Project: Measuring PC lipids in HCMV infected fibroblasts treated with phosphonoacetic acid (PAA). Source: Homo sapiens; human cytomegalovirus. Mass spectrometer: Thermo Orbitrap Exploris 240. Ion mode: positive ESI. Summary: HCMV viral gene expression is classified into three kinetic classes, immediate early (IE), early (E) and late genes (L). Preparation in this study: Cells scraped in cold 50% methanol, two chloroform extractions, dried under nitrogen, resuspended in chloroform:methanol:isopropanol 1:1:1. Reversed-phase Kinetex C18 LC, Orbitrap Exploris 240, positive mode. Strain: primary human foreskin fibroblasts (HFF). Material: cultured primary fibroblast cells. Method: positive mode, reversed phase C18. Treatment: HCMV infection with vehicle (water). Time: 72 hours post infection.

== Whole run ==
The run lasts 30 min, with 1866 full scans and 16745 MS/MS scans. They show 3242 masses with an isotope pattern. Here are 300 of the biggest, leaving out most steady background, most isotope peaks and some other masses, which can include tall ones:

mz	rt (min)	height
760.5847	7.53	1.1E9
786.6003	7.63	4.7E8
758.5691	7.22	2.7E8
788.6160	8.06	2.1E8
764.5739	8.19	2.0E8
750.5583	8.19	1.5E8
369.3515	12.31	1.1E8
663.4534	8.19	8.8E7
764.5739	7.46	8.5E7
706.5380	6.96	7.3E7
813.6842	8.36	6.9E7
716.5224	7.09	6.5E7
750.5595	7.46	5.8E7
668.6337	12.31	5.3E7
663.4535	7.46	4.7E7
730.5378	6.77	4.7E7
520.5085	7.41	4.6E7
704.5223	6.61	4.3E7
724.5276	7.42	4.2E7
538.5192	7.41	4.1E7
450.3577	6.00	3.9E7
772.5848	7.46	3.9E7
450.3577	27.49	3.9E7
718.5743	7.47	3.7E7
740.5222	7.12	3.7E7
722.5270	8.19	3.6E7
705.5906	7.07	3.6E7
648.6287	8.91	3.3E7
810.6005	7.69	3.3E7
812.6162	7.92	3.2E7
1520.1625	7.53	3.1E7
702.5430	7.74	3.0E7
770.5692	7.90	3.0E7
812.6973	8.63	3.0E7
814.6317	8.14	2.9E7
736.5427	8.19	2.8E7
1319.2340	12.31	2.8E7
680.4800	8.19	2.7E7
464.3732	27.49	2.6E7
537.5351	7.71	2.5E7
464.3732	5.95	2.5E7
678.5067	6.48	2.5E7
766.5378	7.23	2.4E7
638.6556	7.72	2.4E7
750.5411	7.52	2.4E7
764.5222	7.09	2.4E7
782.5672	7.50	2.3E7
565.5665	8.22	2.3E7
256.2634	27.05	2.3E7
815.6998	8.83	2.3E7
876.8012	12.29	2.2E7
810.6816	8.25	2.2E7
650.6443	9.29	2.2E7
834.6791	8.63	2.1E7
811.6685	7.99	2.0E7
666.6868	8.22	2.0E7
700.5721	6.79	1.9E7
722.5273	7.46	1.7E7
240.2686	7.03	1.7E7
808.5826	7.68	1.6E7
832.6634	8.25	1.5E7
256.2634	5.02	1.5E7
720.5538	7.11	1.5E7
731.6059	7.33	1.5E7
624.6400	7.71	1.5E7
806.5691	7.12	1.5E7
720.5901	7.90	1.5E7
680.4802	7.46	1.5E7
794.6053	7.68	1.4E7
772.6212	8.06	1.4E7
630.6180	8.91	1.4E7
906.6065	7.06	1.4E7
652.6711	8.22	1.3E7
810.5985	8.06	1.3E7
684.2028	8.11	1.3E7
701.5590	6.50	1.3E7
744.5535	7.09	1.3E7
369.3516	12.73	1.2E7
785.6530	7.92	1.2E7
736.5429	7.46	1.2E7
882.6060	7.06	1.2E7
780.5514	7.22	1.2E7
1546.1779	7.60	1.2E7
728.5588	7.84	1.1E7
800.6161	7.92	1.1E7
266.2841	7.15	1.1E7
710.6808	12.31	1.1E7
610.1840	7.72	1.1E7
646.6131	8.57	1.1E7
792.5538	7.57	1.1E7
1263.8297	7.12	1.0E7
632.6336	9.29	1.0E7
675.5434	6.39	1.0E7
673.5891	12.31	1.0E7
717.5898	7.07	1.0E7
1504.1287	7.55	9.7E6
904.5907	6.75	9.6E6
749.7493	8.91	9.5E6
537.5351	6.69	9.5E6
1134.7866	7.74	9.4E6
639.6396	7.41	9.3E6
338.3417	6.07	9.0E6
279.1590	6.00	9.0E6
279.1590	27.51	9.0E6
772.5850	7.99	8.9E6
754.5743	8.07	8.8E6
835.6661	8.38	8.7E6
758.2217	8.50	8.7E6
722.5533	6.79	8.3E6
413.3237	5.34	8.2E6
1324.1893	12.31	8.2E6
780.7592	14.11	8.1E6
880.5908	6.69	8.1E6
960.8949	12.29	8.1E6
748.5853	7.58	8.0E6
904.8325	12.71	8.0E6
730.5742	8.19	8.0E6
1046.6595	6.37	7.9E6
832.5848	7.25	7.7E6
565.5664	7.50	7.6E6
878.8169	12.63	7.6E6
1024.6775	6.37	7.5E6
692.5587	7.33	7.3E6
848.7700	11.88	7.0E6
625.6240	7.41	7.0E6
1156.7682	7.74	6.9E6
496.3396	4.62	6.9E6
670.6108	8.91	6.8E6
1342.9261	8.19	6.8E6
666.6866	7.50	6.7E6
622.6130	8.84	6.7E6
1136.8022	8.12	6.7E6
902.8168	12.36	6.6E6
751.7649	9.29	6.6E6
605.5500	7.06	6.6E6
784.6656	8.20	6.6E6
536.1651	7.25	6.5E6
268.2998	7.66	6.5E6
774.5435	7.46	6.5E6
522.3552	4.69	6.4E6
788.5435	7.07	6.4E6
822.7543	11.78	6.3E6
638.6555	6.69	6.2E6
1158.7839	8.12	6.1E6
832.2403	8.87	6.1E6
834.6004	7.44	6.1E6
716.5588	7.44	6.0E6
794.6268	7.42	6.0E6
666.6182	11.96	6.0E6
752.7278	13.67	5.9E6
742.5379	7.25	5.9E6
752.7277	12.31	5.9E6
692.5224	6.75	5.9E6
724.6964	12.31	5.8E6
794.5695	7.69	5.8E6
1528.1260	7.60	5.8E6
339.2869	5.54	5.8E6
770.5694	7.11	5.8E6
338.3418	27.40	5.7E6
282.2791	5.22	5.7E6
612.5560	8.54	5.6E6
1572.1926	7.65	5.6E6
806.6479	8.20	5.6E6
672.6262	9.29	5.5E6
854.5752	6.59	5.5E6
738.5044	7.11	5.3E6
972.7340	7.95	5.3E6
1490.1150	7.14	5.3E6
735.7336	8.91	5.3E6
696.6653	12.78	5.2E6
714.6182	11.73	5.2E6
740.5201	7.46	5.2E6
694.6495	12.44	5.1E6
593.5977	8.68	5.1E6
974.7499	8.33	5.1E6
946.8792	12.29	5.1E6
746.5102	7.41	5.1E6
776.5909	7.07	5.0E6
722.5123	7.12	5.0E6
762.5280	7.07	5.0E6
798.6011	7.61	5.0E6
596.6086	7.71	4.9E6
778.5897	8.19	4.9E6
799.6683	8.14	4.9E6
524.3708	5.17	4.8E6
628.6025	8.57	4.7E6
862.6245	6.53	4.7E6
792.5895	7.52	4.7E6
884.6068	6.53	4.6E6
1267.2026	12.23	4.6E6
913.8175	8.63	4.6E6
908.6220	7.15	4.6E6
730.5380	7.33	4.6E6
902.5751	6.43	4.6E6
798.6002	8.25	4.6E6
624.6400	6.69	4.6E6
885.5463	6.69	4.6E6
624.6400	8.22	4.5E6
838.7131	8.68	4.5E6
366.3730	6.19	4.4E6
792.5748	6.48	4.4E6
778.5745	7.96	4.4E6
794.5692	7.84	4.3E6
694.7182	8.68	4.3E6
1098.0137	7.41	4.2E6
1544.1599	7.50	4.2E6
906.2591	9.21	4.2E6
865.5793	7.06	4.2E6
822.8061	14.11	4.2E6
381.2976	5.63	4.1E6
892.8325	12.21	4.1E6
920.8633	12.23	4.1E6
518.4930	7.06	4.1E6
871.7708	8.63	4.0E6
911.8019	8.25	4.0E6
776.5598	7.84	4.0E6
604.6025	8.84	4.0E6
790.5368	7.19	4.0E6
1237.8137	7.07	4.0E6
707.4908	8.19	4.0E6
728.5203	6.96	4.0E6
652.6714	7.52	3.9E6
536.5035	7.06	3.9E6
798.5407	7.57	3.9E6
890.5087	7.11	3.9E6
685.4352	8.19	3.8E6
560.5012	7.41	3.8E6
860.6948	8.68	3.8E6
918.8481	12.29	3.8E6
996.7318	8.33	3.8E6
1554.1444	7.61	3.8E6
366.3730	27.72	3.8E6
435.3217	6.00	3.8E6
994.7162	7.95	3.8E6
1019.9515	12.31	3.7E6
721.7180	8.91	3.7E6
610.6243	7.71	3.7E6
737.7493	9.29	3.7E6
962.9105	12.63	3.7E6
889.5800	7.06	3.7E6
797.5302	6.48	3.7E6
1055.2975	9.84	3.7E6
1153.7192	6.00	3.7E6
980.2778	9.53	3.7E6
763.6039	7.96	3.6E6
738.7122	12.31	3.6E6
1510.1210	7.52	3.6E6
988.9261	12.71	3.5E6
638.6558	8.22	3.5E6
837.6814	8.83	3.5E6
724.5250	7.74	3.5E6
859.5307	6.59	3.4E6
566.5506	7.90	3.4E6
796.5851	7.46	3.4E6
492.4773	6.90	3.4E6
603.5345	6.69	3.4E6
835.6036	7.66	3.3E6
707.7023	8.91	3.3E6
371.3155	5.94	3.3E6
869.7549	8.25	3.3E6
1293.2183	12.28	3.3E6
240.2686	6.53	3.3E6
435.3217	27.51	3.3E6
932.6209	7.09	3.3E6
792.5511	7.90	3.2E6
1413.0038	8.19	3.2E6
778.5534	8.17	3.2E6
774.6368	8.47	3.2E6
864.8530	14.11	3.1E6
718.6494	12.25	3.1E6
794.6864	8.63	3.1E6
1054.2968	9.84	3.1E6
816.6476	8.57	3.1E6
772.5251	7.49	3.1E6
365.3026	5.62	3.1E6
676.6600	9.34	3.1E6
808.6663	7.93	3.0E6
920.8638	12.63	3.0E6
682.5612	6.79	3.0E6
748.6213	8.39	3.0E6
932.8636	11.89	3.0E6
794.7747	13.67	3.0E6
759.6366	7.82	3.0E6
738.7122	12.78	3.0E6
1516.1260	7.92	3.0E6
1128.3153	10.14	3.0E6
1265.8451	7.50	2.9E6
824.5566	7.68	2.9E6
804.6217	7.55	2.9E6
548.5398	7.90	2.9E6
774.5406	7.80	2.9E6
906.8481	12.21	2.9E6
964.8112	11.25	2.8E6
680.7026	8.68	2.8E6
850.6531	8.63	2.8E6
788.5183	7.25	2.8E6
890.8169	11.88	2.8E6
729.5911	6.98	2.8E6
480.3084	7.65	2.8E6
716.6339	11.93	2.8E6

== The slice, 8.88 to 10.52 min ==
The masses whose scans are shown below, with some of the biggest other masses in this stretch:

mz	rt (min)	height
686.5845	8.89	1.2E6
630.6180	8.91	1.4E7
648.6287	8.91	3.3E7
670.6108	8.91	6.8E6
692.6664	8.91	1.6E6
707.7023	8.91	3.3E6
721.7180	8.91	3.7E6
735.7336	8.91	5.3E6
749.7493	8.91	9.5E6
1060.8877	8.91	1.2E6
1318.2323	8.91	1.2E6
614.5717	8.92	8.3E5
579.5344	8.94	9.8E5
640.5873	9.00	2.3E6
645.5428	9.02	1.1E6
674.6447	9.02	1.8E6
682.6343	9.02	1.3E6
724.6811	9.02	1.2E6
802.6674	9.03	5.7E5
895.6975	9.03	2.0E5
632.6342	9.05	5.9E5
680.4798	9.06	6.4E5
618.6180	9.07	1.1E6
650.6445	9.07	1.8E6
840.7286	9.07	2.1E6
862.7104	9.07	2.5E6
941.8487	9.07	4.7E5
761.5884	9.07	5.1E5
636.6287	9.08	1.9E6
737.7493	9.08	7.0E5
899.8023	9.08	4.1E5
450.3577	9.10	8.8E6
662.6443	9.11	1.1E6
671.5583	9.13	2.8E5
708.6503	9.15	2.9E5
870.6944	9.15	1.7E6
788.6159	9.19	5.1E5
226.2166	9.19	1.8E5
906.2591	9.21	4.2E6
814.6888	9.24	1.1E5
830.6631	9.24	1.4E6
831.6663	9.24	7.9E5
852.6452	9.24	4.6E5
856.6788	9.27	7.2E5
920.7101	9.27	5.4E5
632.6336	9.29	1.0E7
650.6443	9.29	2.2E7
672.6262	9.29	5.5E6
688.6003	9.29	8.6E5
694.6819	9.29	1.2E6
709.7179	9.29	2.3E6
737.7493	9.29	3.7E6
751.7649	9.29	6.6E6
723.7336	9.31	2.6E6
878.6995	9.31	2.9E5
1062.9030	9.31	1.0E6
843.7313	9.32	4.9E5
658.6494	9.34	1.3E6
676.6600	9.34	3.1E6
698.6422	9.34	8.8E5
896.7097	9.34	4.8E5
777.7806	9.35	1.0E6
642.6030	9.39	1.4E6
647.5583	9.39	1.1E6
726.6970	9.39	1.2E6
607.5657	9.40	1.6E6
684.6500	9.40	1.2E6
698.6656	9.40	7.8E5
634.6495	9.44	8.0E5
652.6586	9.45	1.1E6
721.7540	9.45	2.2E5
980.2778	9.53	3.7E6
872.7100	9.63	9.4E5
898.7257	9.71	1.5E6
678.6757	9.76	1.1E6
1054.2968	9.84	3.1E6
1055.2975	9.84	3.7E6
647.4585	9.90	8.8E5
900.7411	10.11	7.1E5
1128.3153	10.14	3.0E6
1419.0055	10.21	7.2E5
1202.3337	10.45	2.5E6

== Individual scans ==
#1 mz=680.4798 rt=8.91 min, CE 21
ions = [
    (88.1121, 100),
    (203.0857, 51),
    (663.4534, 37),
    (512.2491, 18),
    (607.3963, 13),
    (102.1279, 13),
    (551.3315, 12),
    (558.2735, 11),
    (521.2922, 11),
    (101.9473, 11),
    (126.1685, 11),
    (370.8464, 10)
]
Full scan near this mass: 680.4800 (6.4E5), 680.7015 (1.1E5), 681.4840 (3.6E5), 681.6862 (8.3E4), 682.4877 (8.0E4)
Ion formula C42H67NO4P+; adduct and structure open. This ion alone may not settle the call.
Peak formulas, by exact mass:
  203.0857 = C16H11+
  663.4534 = C42H64O4P+ (NH3 lost)

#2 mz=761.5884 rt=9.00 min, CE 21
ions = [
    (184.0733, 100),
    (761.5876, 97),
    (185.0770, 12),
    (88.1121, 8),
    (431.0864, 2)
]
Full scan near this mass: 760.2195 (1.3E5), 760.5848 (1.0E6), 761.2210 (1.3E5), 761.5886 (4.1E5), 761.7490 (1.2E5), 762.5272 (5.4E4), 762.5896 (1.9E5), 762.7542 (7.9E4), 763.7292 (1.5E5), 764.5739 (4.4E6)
Probably PC 34:1, C42H82NO8P, as [M+H]+. The selected precursor is its M+1 isotope peak.

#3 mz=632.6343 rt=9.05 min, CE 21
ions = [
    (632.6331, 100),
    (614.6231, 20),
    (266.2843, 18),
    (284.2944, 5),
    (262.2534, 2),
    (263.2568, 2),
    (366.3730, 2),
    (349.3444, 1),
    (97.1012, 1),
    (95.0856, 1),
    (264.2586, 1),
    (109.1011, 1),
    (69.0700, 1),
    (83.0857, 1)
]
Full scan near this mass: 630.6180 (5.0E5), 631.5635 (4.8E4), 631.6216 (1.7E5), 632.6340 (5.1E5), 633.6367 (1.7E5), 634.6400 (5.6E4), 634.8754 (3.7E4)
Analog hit: Cer 42:1;O2 | [M+H]+ | delta -18.0106 | -H2O. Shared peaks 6, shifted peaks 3. That gives C42H82NO2+. Reads as water lost: an anhydro form, or an in-source dehydration ion of the same compound. The formula is firmer than the structure.
Peak formulas, by exact mass:
  95.0856 = C7H11+
  97.1012 = C7H13+
  109.1011 = C8H13+
  266.2843 = C18H36N+
  284.2944 = C18H38NO+
  366.3730 = C24H48NO+
  614.6231 = C42H80NO+ (H2O lost)
  632.6331 = C42H82NO2+ (precursor)

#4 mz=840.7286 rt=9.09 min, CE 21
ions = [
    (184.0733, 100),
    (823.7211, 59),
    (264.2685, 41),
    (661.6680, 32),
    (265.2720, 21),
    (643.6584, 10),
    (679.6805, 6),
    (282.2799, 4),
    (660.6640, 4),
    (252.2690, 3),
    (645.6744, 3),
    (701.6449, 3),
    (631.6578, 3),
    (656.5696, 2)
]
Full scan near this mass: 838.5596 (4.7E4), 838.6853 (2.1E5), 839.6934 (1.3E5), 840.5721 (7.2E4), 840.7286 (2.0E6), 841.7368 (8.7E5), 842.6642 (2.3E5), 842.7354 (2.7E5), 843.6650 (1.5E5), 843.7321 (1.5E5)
Fragments are those of a hexosylceramide. Mass fits HexCer 18:1;O2/26:0, C50H97NO8, as [M+H]+.
Peak formulas, by exact mass:
  264.2685 = C18H34N+
  282.2799 = C18H36NO+
  660.6640 = C44H86NO2+

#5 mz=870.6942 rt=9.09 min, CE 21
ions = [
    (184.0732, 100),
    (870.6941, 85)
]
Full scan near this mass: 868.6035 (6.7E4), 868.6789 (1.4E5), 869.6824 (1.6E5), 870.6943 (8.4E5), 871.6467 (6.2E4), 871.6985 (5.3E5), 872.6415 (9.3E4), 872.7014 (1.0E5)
Ion C50H97NO8P+, likely [M+H]+ of C50H96NO8P; structure open. Class: Glycerophospholipids.
Peak formulas, by exact mass:
  184.0732 = C5H15NO4P+
  870.6941 = C50H97NO8P+ (precursor)

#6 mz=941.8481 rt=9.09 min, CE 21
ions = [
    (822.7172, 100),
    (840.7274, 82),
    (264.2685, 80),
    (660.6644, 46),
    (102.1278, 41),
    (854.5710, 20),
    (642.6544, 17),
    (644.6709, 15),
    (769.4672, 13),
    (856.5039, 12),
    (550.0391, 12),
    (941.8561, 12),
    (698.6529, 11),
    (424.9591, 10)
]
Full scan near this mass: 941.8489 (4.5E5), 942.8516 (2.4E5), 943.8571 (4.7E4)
Tentative composition C56H113N2O8+.
Peak formulas, by exact mass:
  102.1278 = C6H16N+
  264.2685 = C18H34N+
  644.6709 = C44H86NO+
  660.6644 = C44H86NO2+
  840.7274 = C50H98NO8+
  941.8561 = C56H113N2O8+ (precursor)

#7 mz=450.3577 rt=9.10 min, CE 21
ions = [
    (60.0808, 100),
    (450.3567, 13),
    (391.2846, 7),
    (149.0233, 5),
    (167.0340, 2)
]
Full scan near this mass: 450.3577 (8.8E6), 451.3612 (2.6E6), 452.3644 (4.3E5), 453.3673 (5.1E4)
Ion formula C27H48NO4+; adduct and structure open.
Peak formulas, by exact mass:
  60.0808 = C3H10N+
  149.0233 = C8H5O3+
  391.2846 = C24H39O4+ (C3H9N lost)
  450.3567 = C27H48NO4+ (precursor)

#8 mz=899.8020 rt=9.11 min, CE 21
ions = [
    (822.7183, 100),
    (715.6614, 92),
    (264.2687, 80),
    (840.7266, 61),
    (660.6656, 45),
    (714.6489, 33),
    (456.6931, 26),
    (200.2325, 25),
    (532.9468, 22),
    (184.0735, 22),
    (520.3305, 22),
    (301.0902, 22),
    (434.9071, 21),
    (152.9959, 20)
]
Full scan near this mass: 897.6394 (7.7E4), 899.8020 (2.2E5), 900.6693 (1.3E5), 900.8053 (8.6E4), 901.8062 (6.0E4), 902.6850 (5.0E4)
Tentative composition C53H107N2O8+.
Peak formulas, by exact mass:
  264.2687 = C18H34N+
  660.6656 = C44H86NO2+
  822.7183 = C50H96NO7+
  840.7266 = C50H98NO8+ (C3H9N lost)

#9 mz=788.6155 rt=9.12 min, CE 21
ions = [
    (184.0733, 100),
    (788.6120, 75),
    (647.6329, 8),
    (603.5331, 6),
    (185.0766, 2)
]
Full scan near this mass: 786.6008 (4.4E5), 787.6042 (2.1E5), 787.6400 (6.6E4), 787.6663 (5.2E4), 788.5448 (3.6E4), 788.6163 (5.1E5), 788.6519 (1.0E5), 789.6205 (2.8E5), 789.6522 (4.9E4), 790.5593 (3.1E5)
Level 3: PC 36:1 | C44H86NO8P | [M+H]+.
Peak formulas, by exact mass:
  184.0733 = C5H15NO4P+
  603.5331 = C39H71O4+
  647.6329 = C43H83O3+
  788.6120 = C44H87NO8P+ (precursor)

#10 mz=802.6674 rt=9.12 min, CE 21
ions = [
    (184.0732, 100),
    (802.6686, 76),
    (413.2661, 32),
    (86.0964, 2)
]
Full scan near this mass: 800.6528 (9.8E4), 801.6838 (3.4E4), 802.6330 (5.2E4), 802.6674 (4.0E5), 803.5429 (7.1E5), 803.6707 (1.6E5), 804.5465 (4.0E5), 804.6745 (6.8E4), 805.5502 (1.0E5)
[M+H]+ of PC O-38:1, C46H92NO7P (rule-based lipid annotation).
Peak formulas, by exact mass:
  184.0732 = C5H15NO4P+
  413.2661 = C19H42O7P+
  802.6686 = C46H93NO7P+ (precursor)

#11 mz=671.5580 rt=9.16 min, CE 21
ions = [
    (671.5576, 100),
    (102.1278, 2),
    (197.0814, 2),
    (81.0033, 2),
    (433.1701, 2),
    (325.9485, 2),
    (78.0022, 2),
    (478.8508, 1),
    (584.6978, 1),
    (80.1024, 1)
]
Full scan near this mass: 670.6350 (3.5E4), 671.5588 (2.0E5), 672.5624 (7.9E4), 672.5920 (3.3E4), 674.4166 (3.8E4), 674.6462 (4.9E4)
Ion formula C41H76NaO5+; adduct and structure open. This ion alone may not settle the call.

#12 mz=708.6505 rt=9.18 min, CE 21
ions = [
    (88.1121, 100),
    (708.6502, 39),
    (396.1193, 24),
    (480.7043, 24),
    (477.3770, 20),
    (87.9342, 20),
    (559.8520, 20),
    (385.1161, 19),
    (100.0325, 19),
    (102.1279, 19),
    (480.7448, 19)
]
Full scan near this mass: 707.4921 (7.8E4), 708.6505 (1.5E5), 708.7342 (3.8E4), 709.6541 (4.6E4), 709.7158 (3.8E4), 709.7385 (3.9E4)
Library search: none. Formula candidates: C44H86NO5+ 0.19.

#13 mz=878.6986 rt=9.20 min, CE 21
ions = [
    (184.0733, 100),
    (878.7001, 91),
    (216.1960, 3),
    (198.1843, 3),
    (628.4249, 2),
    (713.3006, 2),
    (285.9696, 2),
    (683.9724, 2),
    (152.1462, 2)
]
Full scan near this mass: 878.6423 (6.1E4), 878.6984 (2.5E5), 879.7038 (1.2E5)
[M+H]+ of PC O-44:5, C52H96NO7P (rule-based lipid annotation). Only the total of carbons and double bonds is known.
Peak formulas, by exact mass:
  184.0733 = C5H15NO4P+
  878.7001 = C52H97NO7P+ (precursor)

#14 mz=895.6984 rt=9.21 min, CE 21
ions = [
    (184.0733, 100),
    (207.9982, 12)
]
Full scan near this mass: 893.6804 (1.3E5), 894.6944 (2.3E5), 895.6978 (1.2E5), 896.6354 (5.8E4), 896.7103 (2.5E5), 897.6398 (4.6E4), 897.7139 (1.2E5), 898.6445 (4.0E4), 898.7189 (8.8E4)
Probably PC 44:4, C52H96NO8P, as [M+H]+. The selected precursor is its M+1 isotope peak.

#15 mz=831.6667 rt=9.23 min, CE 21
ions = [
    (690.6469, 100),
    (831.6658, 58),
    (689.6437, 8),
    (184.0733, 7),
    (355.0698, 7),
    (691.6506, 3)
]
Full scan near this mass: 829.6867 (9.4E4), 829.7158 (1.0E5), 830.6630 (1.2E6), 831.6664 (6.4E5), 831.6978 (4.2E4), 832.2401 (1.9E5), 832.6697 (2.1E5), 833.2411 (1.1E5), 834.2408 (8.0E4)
Ion formula C47H93NO8P+; adduct and structure open. The selected precursor is its M+1 isotope peak.

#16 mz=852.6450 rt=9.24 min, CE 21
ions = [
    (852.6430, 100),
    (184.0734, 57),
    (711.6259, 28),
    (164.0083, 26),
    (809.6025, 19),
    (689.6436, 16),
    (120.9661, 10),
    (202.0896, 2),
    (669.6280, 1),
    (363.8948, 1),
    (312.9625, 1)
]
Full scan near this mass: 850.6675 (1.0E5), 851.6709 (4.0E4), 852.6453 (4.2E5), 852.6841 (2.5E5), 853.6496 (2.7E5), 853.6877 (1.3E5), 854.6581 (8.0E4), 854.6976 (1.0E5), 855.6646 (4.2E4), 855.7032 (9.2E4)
Ion formula C47H92NNaO8P+; adduct and structure open.
Peak formulas, by exact mass:
  164.0083 = C2H8NNaO4P+
  711.6259 = C45H84NaO4+
  809.6025 = C45H87NaO8P+ (C2H5N lost)
  852.6430 = C47H92NNaO8P+ (precursor)

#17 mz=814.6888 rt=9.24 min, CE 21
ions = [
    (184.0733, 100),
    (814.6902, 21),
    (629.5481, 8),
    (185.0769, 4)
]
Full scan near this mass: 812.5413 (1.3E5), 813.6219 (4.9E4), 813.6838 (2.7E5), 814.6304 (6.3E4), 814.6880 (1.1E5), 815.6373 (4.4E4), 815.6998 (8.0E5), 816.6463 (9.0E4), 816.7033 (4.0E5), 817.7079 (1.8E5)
[M+H]+ of SM 42:2;O2, C47H93N2O6P. The selected precursor is its M+1 isotope peak.

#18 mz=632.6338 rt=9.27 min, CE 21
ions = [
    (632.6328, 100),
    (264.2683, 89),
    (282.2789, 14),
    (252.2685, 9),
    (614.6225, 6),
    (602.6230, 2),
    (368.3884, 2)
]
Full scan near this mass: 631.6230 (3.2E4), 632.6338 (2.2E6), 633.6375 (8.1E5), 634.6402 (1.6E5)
Ion formula C42H82NO2+; adduct and structure open. Class: Sphingolipids.
Peak formulas, by exact mass:
  252.2685 = C17H34N+
  264.2683 = C18H34N+
  282.2789 = C18H36NO+
  614.6225 = C42H80NO+ (H2O lost)
  632.6328 = C42H82NO2+ (precursor)

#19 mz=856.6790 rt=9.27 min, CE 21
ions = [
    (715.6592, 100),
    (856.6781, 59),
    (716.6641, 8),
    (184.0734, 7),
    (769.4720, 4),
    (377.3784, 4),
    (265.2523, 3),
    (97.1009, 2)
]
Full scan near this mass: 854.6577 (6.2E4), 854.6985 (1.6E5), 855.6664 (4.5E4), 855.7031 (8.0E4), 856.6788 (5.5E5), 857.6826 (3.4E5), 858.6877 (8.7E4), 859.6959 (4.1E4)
Ion formula C49H95NO8P+; adduct and structure open.
Peak formulas, by exact mass:
  184.0734 = C5H15NO4P+
  377.3784 = C26H49O+
  715.6592 = C47H87O4+
  856.6781 = C49H95NO8P+ (precursor)

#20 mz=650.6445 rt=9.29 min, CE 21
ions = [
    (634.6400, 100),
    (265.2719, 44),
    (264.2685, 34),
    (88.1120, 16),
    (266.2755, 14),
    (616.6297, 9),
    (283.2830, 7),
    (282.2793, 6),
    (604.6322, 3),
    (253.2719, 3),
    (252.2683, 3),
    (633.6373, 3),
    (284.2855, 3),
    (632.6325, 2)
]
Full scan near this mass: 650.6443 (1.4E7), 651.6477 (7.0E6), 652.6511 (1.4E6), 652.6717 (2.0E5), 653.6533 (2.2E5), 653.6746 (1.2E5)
ceramide; Cer 18:1;O2/24:0; C42H83NO3; [M+H]+. Double-bond positions are not determined.
Peak formulas, by exact mass:
  88.1120 = C5H14N+
  264.2685 = C18H34N+
  282.2793 = C18H36NO+

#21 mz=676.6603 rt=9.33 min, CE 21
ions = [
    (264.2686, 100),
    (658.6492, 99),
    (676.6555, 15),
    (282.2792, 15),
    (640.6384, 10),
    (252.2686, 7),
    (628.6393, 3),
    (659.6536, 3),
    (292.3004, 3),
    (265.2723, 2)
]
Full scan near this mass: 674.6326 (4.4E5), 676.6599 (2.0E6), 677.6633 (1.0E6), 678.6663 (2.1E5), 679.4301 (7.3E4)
[M+H]+ of Cer 18:1;O2/26:1, C44H85NO3 (rule-based lipid annotation). Double-bond positions are not determined.
Peak formulas, by exact mass:
  252.2686 = C17H34N+
  264.2686 = C18H34N+
  282.2792 = C18H36NO+
  640.6384 = C44H82NO+ (2 H2O lost)
  658.6492 = C44H84NO2+ (H2O lost)
  676.6555 = C44H86NO3+ (precursor)

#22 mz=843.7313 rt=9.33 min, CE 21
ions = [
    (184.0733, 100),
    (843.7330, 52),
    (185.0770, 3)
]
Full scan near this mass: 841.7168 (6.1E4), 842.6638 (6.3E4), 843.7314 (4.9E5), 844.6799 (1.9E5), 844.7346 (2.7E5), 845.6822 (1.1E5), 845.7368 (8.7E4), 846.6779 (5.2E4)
[M+H]+ of SM 44:1;O2, C49H99N2O6P (rule-based lipid annotation). Only the total of carbons and double bonds is known.
Peak formulas, by exact mass:
  184.0733 = C5H15NO4P+
  843.7330 = C49H100N2O6P+ (precursor)

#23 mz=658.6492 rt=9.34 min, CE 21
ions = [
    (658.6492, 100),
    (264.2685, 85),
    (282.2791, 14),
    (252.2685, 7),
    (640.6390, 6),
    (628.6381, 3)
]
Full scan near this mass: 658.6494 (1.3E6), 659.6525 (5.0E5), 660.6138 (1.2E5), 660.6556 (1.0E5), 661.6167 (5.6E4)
Comes out with scan 21, and together they fit one molecule, C44H85NO3, as [M+H]+ there and [M+H-H2O]+ here. So this ion is probably C44H84NO2+.
Peak formulas, by exact mass:
  252.2685 = C17H34N+
  264.2685 = C18H34N+
  282.2791 = C18H36NO+
  640.6390 = C44H82NO+ (H2O lost)
  658.6492 = C44H84NO2+ (precursor)

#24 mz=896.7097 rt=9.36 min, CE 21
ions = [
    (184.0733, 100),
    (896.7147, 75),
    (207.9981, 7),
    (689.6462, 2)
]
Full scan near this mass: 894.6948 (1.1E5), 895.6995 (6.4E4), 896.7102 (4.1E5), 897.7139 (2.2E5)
PC 44:3, C52H98NO8P, [M+H]+; phosphatidylcholine by its class-specific fragments. Only the total of carbons and double bonds is known.
Peak formulas, by exact mass:
  184.0733 = C5H15NO4P+
  896.7147 = C52H99NO8P+ (precursor)

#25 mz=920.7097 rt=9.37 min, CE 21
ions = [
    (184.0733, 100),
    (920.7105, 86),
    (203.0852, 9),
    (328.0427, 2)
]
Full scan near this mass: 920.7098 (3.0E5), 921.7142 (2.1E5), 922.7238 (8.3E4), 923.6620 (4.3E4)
Level 3: PC 46:5 | C54H98NO8P | [M+H]+.
Peak formulas, by exact mass:
  184.0733 = C5H15NO4P+
  203.0852 = C16H11+
  920.7105 = C54H99NO8P+ (precursor)

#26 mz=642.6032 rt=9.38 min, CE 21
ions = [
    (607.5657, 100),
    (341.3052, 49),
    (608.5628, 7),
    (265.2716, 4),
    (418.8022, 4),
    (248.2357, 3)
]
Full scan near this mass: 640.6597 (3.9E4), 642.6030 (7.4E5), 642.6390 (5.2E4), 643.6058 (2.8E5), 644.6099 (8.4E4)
The fragments point to diacylglycerol: DG 18:0_18:0, C39H76O5, [M+NH4]+. The spectrum gives chain length, not branching or attachment site.
Peak formulas, by exact mass:
  341.3052 = C21H41O3+
  607.5657 = C39H75O4+ (H2O + NH3 lost)
  608.5628 = C38H74NO4+

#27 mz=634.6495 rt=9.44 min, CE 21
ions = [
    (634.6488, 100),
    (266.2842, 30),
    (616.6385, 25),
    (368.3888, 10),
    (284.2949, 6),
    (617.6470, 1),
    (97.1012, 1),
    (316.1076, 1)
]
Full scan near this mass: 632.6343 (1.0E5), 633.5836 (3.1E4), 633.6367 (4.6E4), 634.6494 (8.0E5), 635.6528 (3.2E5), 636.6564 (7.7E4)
Ion formula C42H84NO2+; adduct and structure open.
Peak formulas, by exact mass:
  266.2842 = C18H36N+
  284.2949 = C18H38NO+
  368.3888 = C24H50NO+
  616.6385 = C42H82NO+ (H2O lost)
  634.6488 = C42H84NO2+ (precursor)

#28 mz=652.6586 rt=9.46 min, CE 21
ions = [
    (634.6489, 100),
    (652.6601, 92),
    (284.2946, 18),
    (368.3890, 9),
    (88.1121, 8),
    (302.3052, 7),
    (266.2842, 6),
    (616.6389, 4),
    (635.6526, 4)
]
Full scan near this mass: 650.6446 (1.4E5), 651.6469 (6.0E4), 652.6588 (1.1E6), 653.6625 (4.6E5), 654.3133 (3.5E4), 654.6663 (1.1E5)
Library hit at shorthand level: Cer 42:0;O2 | C42H85NO3 | [M+H]+. Only the total of carbons and double bonds is known.
Peak formulas, by exact mass:
  266.2842 = C18H36N+
  284.2946 = C18H38NO+
  302.3052 = C18H40NO2+
  368.3890 = C24H50NO+
  616.6389 = C42H82NO+ (2 H2O lost)
  634.6489 = C42H84NO2+ (H2O lost)
  652.6601 = C42H86NO3+ (precursor)

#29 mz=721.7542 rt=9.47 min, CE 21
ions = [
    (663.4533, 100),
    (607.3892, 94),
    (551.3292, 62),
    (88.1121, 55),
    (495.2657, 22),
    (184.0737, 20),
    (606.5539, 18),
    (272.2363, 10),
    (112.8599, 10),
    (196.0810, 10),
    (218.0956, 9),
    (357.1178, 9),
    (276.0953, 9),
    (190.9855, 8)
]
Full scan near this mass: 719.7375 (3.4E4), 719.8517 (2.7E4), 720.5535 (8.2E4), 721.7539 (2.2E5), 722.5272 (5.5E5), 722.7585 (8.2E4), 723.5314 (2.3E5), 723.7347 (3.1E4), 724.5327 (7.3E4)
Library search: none. Formula: undetermined.

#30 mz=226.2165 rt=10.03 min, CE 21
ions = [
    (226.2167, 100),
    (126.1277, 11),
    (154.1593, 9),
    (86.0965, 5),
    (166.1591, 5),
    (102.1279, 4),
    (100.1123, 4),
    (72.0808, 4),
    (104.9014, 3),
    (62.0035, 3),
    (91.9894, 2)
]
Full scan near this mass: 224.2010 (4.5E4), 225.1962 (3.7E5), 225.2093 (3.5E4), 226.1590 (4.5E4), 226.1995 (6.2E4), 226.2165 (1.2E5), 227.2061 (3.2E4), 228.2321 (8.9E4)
Tentative composition C14H28NO+.
Peak formulas, by exact mass:
  72.0808 = C4H10N+
  86.0965 = C5H12N+
  100.1123 = C6H14N+
  102.1279 = C6H16N+
  126.1277 = C8H16N+
  154.1593 = C10H20N+ (C4H8O lost)
  166.1591 = C11H20N+ (C3H8O lost)
  226.2167 = C14H28NO+ (precursor)

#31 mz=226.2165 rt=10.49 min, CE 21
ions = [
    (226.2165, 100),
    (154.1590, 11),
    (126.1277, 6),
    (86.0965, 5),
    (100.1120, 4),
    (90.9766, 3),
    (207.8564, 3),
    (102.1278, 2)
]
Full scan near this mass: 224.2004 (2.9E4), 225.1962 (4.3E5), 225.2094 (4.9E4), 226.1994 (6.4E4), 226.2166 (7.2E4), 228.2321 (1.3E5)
Tentative composition C14H28NO+.
Peak formulas, by exact mass:
  86.0965 = C5H12N+
  100.1120 = C6H14N+
  102.1278 = C6H16N+
  126.1277 = C8H16N+
  154.1590 = C10H20N+ (C4H8O lost)
  226.2165 = C14H28NO+ (precursor)

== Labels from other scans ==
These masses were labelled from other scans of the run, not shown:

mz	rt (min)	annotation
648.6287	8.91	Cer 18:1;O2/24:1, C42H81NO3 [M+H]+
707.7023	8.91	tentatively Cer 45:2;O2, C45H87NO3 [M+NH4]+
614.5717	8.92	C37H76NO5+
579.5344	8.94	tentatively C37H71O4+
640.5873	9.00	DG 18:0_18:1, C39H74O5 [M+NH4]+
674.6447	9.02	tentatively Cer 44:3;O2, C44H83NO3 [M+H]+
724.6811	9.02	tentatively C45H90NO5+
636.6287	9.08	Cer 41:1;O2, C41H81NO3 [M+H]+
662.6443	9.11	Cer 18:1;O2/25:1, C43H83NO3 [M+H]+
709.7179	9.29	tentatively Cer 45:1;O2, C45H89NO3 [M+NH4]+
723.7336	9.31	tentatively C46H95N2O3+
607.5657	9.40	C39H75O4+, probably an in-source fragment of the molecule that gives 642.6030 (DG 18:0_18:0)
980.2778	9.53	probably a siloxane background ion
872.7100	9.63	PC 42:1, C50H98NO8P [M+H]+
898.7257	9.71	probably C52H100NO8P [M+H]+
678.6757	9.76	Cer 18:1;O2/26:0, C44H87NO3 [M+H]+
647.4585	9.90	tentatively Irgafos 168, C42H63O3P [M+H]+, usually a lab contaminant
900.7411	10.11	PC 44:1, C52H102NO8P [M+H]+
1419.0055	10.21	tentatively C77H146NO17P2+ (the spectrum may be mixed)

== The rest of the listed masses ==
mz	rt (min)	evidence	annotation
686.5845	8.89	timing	probably [M+K]+ of the molecule that gives 648.6287 (Cer 18:1;O2/24:1)
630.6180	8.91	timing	probably [M+H-H2O]+ of the molecule that gives 648.6287 (Cer 18:1;O2/24:1)
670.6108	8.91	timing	probably [M+Na]+ of the molecule that gives 648.6287 (Cer 18:1;O2/24:1)
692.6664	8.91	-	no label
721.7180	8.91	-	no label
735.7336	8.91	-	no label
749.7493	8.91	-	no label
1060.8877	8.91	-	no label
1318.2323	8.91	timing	probably [2M+Na]+ of the molecule that gives 648.6287 (Cer 18:1;O2/24:1)
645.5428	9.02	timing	probably [M+Na]+ of the molecule that gives 640.5873 (DG 18:0_18:1)
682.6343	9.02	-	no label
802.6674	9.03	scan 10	PC O-38:1, C46H92NO7P [M+H]+
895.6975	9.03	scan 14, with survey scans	probably an isotope peak of 894.6942
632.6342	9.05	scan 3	C42H82NO2+
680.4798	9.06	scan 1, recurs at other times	probably C42H67NO4P+ (perhaps background, or a peak's tail)
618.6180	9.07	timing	probably [M+H-H2O]+ of the molecule that gives 636.6287 (Cer 41:1;O2)
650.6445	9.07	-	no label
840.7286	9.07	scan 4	HexCer 18:1;O2/26:0, C50H97NO8 [M+H]+
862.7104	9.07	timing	probably [M+Na]+ of the molecule that gives 840.7286 (HexCer 18:1;O2/26:0)
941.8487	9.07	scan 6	tentatively C56H113N2O8+
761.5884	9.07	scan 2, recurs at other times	perhaps an isotope peak of C42H83NO8P+ (perhaps background, or a peak's tail)
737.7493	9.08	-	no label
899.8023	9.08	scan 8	tentatively C53H107N2O8+
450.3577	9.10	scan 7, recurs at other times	C27H48NO4+ (perhaps background, or a peak's tail)
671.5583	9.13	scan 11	probably C41H76NaO5+
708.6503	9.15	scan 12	no label
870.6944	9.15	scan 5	probably C50H96NO8P [M+H]+
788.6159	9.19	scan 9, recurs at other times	PC 36:1, C44H86NO8P [M+H]+ (perhaps background, or a peak's tail)
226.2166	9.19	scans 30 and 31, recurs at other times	tentatively C14H28NO+ (perhaps background, or a peak's tail)
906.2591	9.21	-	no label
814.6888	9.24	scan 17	perhaps an isotope peak of C47H94N2O6P+
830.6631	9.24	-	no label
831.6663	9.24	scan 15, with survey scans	probably an isotope peak of 830.6631
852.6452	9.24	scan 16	C47H92NNaO8P+
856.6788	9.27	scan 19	C49H95NO8P+
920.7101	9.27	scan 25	PC 46:5, C54H98NO8P [M+H]+
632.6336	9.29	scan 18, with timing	probably [M+H-H2O]+ of the molecule that gives 650.6443 (Cer 18:1;O2/24:0)
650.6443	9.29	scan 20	Cer 18:1;O2/24:0, C42H83NO3 [M+H]+
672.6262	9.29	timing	probably [M+Na]+ of the molecule that gives 650.6443 (Cer 18:1;O2/24:0)
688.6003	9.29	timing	probably [M+K]+ of the molecule that gives 650.6443 (Cer 18:1;O2/24:0)
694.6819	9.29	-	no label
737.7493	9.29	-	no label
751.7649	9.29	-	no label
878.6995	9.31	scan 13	PC O-44:5, C52H96NO7P [M+H]+
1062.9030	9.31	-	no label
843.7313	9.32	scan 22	SM 44:1;O2, C49H99N2O6P [M+H]+
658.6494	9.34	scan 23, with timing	probably [M+H-H2O]+ of the molecule that gives 676.6600 (Cer 18:1;O2/26:1)
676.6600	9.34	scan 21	Cer 18:1;O2/26:1, C44H85NO3 [M+H]+
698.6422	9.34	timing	probably [M+Na]+ of the molecule that gives 676.6600 (Cer 18:1;O2/26:1)
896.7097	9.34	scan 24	PC 44:3, C52H98NO8P [M+H]+
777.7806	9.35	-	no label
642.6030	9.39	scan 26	DG 18:0_18:0, C39H76O5 [M+NH4]+
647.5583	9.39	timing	probably [M+Na]+ of the molecule that gives 642.6030 (DG 18:0_18:0)
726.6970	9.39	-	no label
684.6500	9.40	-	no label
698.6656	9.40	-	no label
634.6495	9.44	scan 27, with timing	probably [M+H-H2O]+ of the molecule that gives 652.6586 (putatively Cer 42:0;O2)
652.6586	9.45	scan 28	putatively Cer 42:0;O2, C42H85NO3 [M+H]+
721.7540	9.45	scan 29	no label
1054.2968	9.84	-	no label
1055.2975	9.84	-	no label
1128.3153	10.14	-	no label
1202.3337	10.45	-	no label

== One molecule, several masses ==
- At 8.91 min, 5 masses probably come from one molecule, Cer 18:1;O2/24:1 (C42H81NO3): 648.6287 [M+H]+, 670.6108 [M+Na]+, 686.5845 [M+K]+, 630.6180 [M+H-H2O]+ and 1318.2323 [2M+Na]+.
- At 9.00 min, 2 masses probably come from one molecule, DG 18:0_18:1 (C39H74O5): 640.5873 [M+NH4]+ and 645.5428 [M+Na]+.
- At 9.07 min, 2 masses probably come from one molecule, HexCer 18:1;O2/26:0 (C50H97NO8): 840.7286 [M+H]+ and 862.7104 [M+Na]+.
- At 9.08 min, 2 masses probably come from one molecule, Cer 41:1;O2 (C41H81NO3): 636.6287 [M+H]+ and 618.6180 [M+H-H2O]+.
- At 9.29 min, 4 masses probably come from one molecule, Cer 18:1;O2/24:0 (C42H83NO3): 650.6443 [M+H]+, 672.6262 [M+Na]+, 688.6003 [M+K]+ and 632.6336 [M+H-H2O]+.
- At 9.34 min, 3 masses probably come from one molecule, Cer 18:1;O2/26:1 (C44H85NO3): 676.6600 [M+H]+, 698.6422 [M+Na]+ and 658.6494 [M+H-H2O]+.
- At 9.39 min, 3 masses probably come from one molecule, DG 18:0_18:0 (C39H76O5): 642.6030 [M+NH4]+, 647.5583 [M+Na]+ and 607.5657 fragment.
- At 9.45 min, 2 masses probably come from one molecule, putatively Cer 42:0;O2 (C42H85NO3): 652.6586 [M+H]+ and 634.6495 [M+H-H2O]+.